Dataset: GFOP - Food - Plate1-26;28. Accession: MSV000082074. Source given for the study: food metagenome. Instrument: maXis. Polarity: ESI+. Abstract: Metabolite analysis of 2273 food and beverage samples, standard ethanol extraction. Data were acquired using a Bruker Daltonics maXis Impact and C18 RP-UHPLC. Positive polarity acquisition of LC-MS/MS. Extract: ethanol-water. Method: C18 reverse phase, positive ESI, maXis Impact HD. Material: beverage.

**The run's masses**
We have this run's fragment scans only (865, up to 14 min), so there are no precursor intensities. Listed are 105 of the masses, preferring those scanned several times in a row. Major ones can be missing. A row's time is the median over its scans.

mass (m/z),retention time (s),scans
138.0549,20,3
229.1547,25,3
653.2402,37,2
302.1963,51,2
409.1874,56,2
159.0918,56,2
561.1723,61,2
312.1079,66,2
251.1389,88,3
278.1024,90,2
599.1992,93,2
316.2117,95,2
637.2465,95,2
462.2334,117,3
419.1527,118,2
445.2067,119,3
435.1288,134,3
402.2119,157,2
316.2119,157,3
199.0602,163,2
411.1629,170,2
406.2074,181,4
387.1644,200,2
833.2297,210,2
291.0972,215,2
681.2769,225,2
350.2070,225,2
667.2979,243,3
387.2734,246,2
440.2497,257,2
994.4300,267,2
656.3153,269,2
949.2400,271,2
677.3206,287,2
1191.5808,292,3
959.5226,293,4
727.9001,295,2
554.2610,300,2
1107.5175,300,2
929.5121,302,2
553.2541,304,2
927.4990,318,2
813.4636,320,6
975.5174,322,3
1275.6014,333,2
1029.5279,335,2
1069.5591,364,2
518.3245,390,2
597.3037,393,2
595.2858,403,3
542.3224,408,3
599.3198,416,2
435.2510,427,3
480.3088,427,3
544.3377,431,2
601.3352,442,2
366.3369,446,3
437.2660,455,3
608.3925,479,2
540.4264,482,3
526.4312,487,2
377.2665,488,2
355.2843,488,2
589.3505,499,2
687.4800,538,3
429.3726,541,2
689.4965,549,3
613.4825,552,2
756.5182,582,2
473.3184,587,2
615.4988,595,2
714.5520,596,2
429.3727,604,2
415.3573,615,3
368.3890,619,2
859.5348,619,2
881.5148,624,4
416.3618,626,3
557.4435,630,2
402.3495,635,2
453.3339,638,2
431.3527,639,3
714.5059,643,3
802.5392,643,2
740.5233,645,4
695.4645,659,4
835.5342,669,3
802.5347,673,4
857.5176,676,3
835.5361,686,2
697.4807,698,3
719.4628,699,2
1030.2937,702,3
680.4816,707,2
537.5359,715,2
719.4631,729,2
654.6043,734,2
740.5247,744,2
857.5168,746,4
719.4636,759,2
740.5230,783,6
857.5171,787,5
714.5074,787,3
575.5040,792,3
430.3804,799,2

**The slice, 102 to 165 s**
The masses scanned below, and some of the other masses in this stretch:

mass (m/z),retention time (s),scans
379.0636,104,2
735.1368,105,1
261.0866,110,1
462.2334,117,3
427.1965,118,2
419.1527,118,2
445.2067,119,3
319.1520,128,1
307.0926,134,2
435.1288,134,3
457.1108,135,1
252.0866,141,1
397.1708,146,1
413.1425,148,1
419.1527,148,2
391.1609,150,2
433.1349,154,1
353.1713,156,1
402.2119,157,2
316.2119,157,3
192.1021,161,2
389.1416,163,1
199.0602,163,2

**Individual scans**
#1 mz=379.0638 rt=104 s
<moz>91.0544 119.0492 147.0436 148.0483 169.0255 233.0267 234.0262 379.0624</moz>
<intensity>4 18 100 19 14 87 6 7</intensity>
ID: [M+Na]+ of C15H16O10: Coumaroyl + C6H9O8, O=C(C=Cc1ccc(O)cc1)OC(C(=O)O)C(O)C(O)C(O)C(=O)O, or an isomer much like it. (p = 0.91).
Fragment ions:
- m/z 379.0624 precursor
- m/z 233.0267 C6H10NaO8+
- m/z 169.0255 C9H6NaO2+
- m/z 147.0436 C9H7O2+
- m/z 119.0492 C8H7O+
- m/z 91.0544 C7H7+
Candidates for C15H16O10 [M+Na]+, with the chance of each:
- 44% Coumaroyl + C6H9O8, O=C(C=Cc1ccc(O)cc1)OC(C(=O)O)C(O)C(O)C(O)C(=O)O
- 56% something else

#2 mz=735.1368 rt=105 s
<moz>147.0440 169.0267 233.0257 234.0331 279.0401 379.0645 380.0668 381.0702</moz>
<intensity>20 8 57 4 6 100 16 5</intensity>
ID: Comes out with scan 1, and the two masses fit one molecule, C15H16O10, as [M+Na]+ there and [2M+Na]+ here. That would make the ion C30H32NaO20+.
Fragment ions:
- m/z 379.0645 C15H16NaO10+
- m/z 169.0267 C9H6NaO2+
- m/z 147.0440 C9H7O2+

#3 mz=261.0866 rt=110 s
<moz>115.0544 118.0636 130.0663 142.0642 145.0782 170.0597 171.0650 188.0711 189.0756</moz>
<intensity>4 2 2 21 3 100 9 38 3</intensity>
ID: [M+H]+ of C13H12N2O4; best candidate, uncertain: O=C(O)C1Cc2c([nH]c3ccccc23)C(C(=O)O)N1. (p = 0.59).
Fragment ions:
- m/z 188.0711 C11H10NO2+ loss of C2H3NO2
- m/z 170.0597 C11H8NO+ loss of C2H5NO3
Candidates for C13H12N2O4 [M+H]+, with the chance of each:
- 59% O=C(O)C1Cc2c([nH]c3ccccc23)C(C(=O)O)N1
- 41% something else

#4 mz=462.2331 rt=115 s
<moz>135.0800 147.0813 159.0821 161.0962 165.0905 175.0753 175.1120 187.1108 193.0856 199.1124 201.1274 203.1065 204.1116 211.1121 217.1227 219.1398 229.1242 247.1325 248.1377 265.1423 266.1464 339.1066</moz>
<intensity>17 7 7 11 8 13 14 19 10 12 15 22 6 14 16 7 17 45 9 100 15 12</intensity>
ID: Likely formula C21H32O10 ([M+NH4]+, ion C21H36NO10+). (p = 0.98).
Fragment ions:
- m/z 247.1325 C15H19O3+
- m/z 217.1227 C14H17O2+
- m/z 211.1121 C15H15O+
- m/z 203.1065 C13H15O2+
- m/z 201.1274 C14H17O+
- m/z 199.1124 C14H15O+
- m/z 193.0856 C11H13O3+
- m/z 175.1120 C12H15O+
- m/z 175.0753 C11H11O2+
- m/z 165.0905 C10H13O2+
- m/z 161.0962 C11H13O+
- m/z 147.0813 C10H11O+
- m/z 135.0800 C9H11O+

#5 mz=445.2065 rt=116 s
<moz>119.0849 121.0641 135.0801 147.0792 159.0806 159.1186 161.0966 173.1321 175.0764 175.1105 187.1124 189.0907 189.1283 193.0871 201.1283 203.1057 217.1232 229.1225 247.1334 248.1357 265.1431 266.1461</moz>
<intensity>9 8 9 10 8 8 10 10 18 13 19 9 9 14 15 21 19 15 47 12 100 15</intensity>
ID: Elutes with scan 4, and the two masses fit one molecule, C21H32O10, as [M+NH4]+ there and [M+H]+ here. C21H32O10, [M+H]+: CC(C=CC1(O)C2(C)COC1(C)CC(OC1OC(CO)C(O)C(O)C1O)C2)=CC(=O)O or an isomer (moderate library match). Compound class: Lipids and lipid-like molecules > Prenol lipids.
Fragment ions:
- m/z 265.1431 C15H21O4+
- m/z 247.1334 C15H19O3+
- m/z 229.1225 C15H17O2+
- m/z 217.1232 C14H17O2+
- m/z 201.1283 C14H17O+
- m/z 189.0907 C12H13O2+
- m/z 187.1124 C13H15O+
- m/z 173.1321 C13H17+
- m/z 161.0966 C11H13O+
- m/z 159.0806 C11H11O+
- m/z 135.0801 C9H11O+
- m/z 121.0641 C8H9O+
- m/z 119.0849 C9H11+

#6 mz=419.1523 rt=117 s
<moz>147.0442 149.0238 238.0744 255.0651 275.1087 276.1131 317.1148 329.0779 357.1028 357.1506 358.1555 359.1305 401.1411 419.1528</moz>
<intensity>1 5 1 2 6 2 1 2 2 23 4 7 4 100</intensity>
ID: Likely formula C16H28O11 ([M+Na]+, ion C16H28NaO11+).

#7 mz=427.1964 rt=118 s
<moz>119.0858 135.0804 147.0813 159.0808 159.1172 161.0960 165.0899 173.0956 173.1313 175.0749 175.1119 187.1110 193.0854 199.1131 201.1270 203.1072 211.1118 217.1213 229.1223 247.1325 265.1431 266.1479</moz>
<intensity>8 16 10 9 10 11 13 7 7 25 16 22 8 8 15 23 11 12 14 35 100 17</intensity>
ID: Comes out with scan 5, and together they fit one molecule, C21H32O10, as [M+H]+ there and [M+H-H2O]+ here. That would make the ion C21H31O9+.
Fragment ions:
- m/z 265.1431 C15H21O4+
- m/z 247.1325 C15H19O3+
- m/z 229.1223 C15H17O2+
- m/z 211.1118 C15H15O+
- m/z 201.1270 C14H17O+
- m/z 193.0854 C11H13O3+
- m/z 187.1110 C13H15O+
- m/z 175.0749 C11H11O2+
- m/z 173.0956 C12H13O+
- m/z 161.0960 C11H13O+
- m/z 159.1172 C12H15+
- m/z 159.0808 C11H11O+
- m/z 147.0813 C10H11O+
- m/z 135.0804 C9H11O+
- m/z 119.0858 C9H11+

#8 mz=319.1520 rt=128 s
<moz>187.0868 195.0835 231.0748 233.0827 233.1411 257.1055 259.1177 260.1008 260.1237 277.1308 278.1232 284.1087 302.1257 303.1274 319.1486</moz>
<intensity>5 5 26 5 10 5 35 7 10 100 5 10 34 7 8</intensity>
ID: Tentative composition C14H19N6O3+. (p = 0.77).
Fragment ions:
- m/z 319.1486 precursor
- m/z 302.1257 C14H16N5O3+ loss of NH3
- m/z 277.1308 C13H17N4O3+ loss of CH2N2
- m/z 231.0748 C10H9N5O2+•
- m/z 187.0868 C11H11N2O+

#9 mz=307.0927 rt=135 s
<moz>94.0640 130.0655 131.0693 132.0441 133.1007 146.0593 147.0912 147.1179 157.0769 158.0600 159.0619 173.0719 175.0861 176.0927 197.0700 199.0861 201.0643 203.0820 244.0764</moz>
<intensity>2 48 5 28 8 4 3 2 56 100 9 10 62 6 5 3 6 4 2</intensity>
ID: Likely formula C14H14N2O6 ([M+H]+, ion C14H15N2O6+). (p = 0.95).
Fragment ions:
- m/z 197.0700 C12H9N2O+
- m/z 175.0861 C10H11N2O+
- m/z 173.0719 C10H9N2O+
- m/z 158.0600 C10H8NO+
- m/z 157.0769 C10H9N2+
- m/z 146.0593 C9H8NO+
- m/z 133.1007 C10H13+
- m/z 132.0441 C8H6NO+
- m/z 130.0655 C9H8N+

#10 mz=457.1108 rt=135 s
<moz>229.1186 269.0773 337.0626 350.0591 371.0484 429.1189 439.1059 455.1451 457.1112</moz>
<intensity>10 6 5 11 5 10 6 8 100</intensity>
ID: The ion is C21H22NaO10+. Another ion of the same compound would help confirm this.

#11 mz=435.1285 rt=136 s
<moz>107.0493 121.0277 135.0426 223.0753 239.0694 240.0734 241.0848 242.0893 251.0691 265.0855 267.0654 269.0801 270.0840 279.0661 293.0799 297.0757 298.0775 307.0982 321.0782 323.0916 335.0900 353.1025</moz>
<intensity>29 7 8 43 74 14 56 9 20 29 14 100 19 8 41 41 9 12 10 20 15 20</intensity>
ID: Likely formula C21H22O10 ([M+H]+, ion C21H23O10+). (p = 0.98).
Fragment ions:
- m/z 353.1025 C20H17O6+
- m/z 323.0916 C19H15O5+
- m/z 297.0757 C17H13O5+
- m/z 293.0799 C18H13O4+
- m/z 269.0801 C16H13O4+
- m/z 267.0654 C16H11O4+
- m/z 265.0855 C17H13O3+
- m/z 239.0694 C15H11O3+
- m/z 223.0753 C15H11O2+
- m/z 121.0277 C7H5O2+
- m/z 107.0493 C7H7O+
Candidates for C21H22O10 [M+H]+, with the chance of each:
- 24% O=C1c2ccc(O)c(C3OC(CO)C(O)C(O)C3O)c2OC1(O)Cc1ccc(O)cc1
- 76% something else

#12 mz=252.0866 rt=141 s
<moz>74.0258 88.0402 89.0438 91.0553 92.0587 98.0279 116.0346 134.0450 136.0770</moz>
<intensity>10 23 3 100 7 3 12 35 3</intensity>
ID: Likely formula C12H13NO5 ([M+H]+, ion C12H14NO5+). This scan alone may not settle the call. (p = 0.77).
Fragment ions:
- m/z 134.0450 C4H8NO4+
- m/z 116.0346 C4H6NO3+
- m/z 91.0553 C7H7+
- m/z 88.0402 C3H6NO2+

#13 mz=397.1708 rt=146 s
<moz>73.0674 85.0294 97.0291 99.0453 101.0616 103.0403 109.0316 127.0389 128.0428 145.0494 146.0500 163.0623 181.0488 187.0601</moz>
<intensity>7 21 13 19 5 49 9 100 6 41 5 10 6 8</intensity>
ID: Likely formula C16H28O11 ([M+H]+, ion C16H29O11+). Another ion of the same compound would help confirm this. (p = 0.91).
Fragment ions:
- m/z 187.0601 C8H11O5+
- m/z 181.0488 C9H9O4+
- m/z 145.0494 C6H9O4+
- m/z 127.0389 C6H7O3+
- m/z 97.0291 C5H5O2+
- m/z 85.0294 C4H5O2+

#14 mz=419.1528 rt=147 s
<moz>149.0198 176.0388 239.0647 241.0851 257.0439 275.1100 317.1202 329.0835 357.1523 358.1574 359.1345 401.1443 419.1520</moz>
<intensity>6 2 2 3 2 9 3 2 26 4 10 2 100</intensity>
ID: Comes out with scan 13, and together they fit one molecule, C16H28O11, as [M+H]+ there and [M+Na]+ here. That would make the ion C16H28NaO11+.
Fragment ions:
- m/z 419.1520 precursor
- m/z 359.1345 C16H23O9+
- m/z 357.1523 C15H26NaO8+ loss of CH2O3
- m/z 329.0835 C12H18NaO9+ loss of C4H10O2
- m/z 317.1202 C12H22NaO8+
- m/z 275.1100 C10H20NaO7+
Candidates for C16H28O11 [M+Na]+, with the chance of each:
- 10% CC(O)C(C)OC1OC(COC(=O)CC(C)(O)CC(=O)O)C(O)C(O)C1O (in silico)
- 90% something else

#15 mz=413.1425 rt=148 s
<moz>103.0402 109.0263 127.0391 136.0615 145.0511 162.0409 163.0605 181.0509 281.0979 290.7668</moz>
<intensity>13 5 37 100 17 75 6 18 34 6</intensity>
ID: [M+H]+ of C15H20N6O8; best candidate, uncertain: N6-Threonylcarbamoyladenosine, CC(O)C(NC(=O)Nc1ncnc2c1ncn2C1OC(CO)C(O)C1O)C(=O)O. (p = 0.65). Class: Purine nucleosides.
Fragment ions:
- m/z 281.0979 C9H17N2O8+
- m/z 163.0605 C6H11O5+
- m/z 162.0409 C6H4N5O+
- m/z 145.0511 C7H5N4+
- m/z 136.0615 C5H6N5+
- m/z 127.0391 C6H7O3+
Candidates for C15H20N6O8 [M+H]+, with the chance of each:
- 65% N6-Threonylcarbamoyladenosine, CC(O)C(NC(=O)Nc1ncnc2c1ncn2C1OC(CO)C(O)C1O)C(=O)O
- 4% CC(O)C(NC(=O)Nc1ncnc2nc[nH]c12)C(=O)OC1OC(CO)C(O)C1O
- 31% something else

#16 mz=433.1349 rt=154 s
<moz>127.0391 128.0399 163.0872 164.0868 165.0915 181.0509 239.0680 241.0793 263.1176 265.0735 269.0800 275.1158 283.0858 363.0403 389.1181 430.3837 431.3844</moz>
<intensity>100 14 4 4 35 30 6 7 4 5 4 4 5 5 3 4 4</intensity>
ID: Tentative composition C18H25O12+. Another ion of the same compound would help confirm this. (p = 0.66).
Fragment ions:
- m/z 165.0915 C10H13O2+
- m/z 127.0391 C6H7O3+

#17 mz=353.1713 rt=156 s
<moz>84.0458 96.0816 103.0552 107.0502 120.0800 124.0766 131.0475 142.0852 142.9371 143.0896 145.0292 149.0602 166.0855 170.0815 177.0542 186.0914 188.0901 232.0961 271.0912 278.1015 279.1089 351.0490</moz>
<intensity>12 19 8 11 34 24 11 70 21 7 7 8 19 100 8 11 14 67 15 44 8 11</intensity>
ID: Tentative composition C17H25N2O6+. (p = 0.54).
Fragment ions:
- m/z 278.1015 C14H16NO5+ loss of C3H9NO
- m/z 232.0961 C13H14NO3+
- m/z 186.0914 C12H12NO+
- m/z 177.0542 C10H9O3+
- m/z 170.0815 C8H12NO3+
- m/z 166.0855 C9H12NO2+
- m/z 149.0602 C9H9O2+
- m/z 145.0292 C9H5O2+
- m/z 124.0766 C7H10NO+
- m/z 120.0800 C8H10N+
- m/z 103.0552 C8H7+
- m/z 96.0816 C6H10N+

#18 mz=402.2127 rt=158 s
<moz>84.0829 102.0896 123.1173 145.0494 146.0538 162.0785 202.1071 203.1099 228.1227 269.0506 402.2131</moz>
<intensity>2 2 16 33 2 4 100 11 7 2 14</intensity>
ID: Likely formula C19H31NO8 ([M+H]+, ion C19H32NO8+). (p = 0.98). Class: Carboxylic acids and derivatives.
Fragment ions:
- m/z 402.2131 precursor
- m/z 228.1227 C11H18NO4+
- m/z 202.1071 C9H16NO4+
- m/z 145.0494 C6H9O4+
- m/z 123.1173 C9H15+
Candidates for C19H31NO8 [M+H]+, with the chance of each:
- 22% CC1(C)CC(OC(=O)CCC(=O)O)CC(C)(C)N1CCOC(=O)CCC(=O)O (in silico)
- 78% something else

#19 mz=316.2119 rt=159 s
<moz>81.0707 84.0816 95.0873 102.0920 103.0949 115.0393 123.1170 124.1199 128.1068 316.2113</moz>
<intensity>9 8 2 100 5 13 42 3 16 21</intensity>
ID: Likely formula C16H29NO5 ([M+H]+, ion C16H30NO5+). (p = 0.91). Class: Fatty Acyls.
Fragment ions:
- m/z 316.2113 precursor
- m/z 128.1068 C7H14NO+
- m/z 123.1170 C9H15+
- m/z 115.0393 C5H7O3+
- m/z 102.0920 C5H12NO+
- m/z 84.0816 C5H10N+
- m/z 81.0707 C6H9+
Candidates for C16H29NO5 [M+H]+, with the chance of each:
- 11% COC(=O)CCC(=O)OCCN1C(C)(C)CC(O)CC1(C)C
- 3% CC1(C)CC(OC(=O)CCCC(=O)O)CC(C)(C)N1CCO (in silico)
- 3% COC(=O)CCC(=O)OC1CC(C)(C)N(CCO)C(C)(C)C1 (in silico)
- 83% something else

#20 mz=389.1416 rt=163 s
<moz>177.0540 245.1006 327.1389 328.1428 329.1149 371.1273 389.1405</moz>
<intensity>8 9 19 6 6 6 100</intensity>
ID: The ion is C15H26NaO10+. This scan alone may not settle the call.

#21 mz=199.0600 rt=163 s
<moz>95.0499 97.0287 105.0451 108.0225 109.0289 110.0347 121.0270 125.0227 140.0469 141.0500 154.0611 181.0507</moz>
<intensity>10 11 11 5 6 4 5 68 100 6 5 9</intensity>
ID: [M+H]+ of C9H10O5; best candidate, uncertain: Syringic acid, COc1cc(C(=O)O)cc(OC)c1O. (p = 0.56).
Fragment ions:
- m/z 140.0469 C7H8O3+•
- m/z 125.0227 C6H5O3+ loss of C3H6O2
- m/z 109.0289 C6H5O2+ loss of C3H6O3
- m/z 97.0287 C5H5O2+
- m/z 95.0499 C6H7O+
Candidates for C9H10O5 [M+H]+, with the chance of each:
- 56% Syringic acid, COc1cc(C(=O)O)cc(OC)c1O
- 44% something else

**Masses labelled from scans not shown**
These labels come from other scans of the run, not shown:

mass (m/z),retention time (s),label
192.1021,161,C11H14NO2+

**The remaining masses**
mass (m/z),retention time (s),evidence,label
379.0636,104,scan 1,"Coumaroyl + C6H9O8 or an isomer, C15H16O10 [M+Na]+"
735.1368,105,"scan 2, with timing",probably [2M+Na]+ of the molecule that gives 379.0636 (Coumaroyl + C6H9O8 or an isomer)
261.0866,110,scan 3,"tentatively O=C(O)C1Cc2c([nH]c3ccccc23)C(C(=O)O)N1, C13H12N2O4 [M+H]+"
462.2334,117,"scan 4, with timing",probably [M+NH4]+ of the molecule that gives 445.2067 (C21H32O10)
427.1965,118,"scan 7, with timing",probably [M+H-H2O]+ of the molecule that gives 445.2067 (C21H32O10)
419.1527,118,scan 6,probably C16H28O11 [M+Na]+
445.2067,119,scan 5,"tentatively CC(C=CC1(O)C2(C)COC1(C)CC(OC1OC(CO)C(O)C(O)C1O)C2)=CC(=O)O or an isomer, C21H32O10 [M+H]+"
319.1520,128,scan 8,tentatively C14H19N6O3+
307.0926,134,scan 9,probably C14H14N2O6 [M+H]+
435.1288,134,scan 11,probably C21H22O10 [M+H]+
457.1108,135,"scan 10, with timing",probably [M+Na]+ of the molecule that gives 435.1288 (C21H22O10)
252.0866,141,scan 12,probably C12H13NO5 [M+H]+
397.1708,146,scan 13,probably C16H28O11 [M+H]+
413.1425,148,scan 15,"tentatively N6-Threonylcarbamoyladenosine, C15H20N6O8 [M+H]+"
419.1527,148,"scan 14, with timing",probably [M+Na]+ of the molecule that gives 397.1708 (C16H28O11)
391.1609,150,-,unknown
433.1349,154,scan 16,tentatively C18H25O12+
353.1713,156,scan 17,tentatively C17H25N2O6+
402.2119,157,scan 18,probably C19H31NO8 [M+H]+
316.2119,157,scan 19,probably C16H29NO5 [M+H]+
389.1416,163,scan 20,probably C15H26NaO10+
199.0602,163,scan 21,"tentatively Syringic acid, C9H10O5 [M+H]+"

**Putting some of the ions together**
- At 104 s, 2 masses probably come from one molecule, Coumaroyl + C6H9O8 or an isomer (C15H16O10): 379.0636 [M+Na]+ and 735.1368 [2M+Na]+.
- At 119 s, 3 masses probably come from one molecule, tentatively CC(C=CC1(O)C2(C)COC1(C)CC(OC1OC(CO)C(O)C(O)C1O)C2)=CC(=O)O or an isomer (C21H32O10): 445.2067 [M+H]+, 462.2334 [M+NH4]+ and 427.1965 [M+H-H2O]+.
- At 134 s, 2 masses probably come from one molecule, C21H22O10: 435.1288 [M+H]+ and 457.1108 [M+Na]+.
- At 146 s, 2 masses probably come from one molecule, C16H28O11: 397.1708 [M+H]+ and 419.1527 [M+Na]+.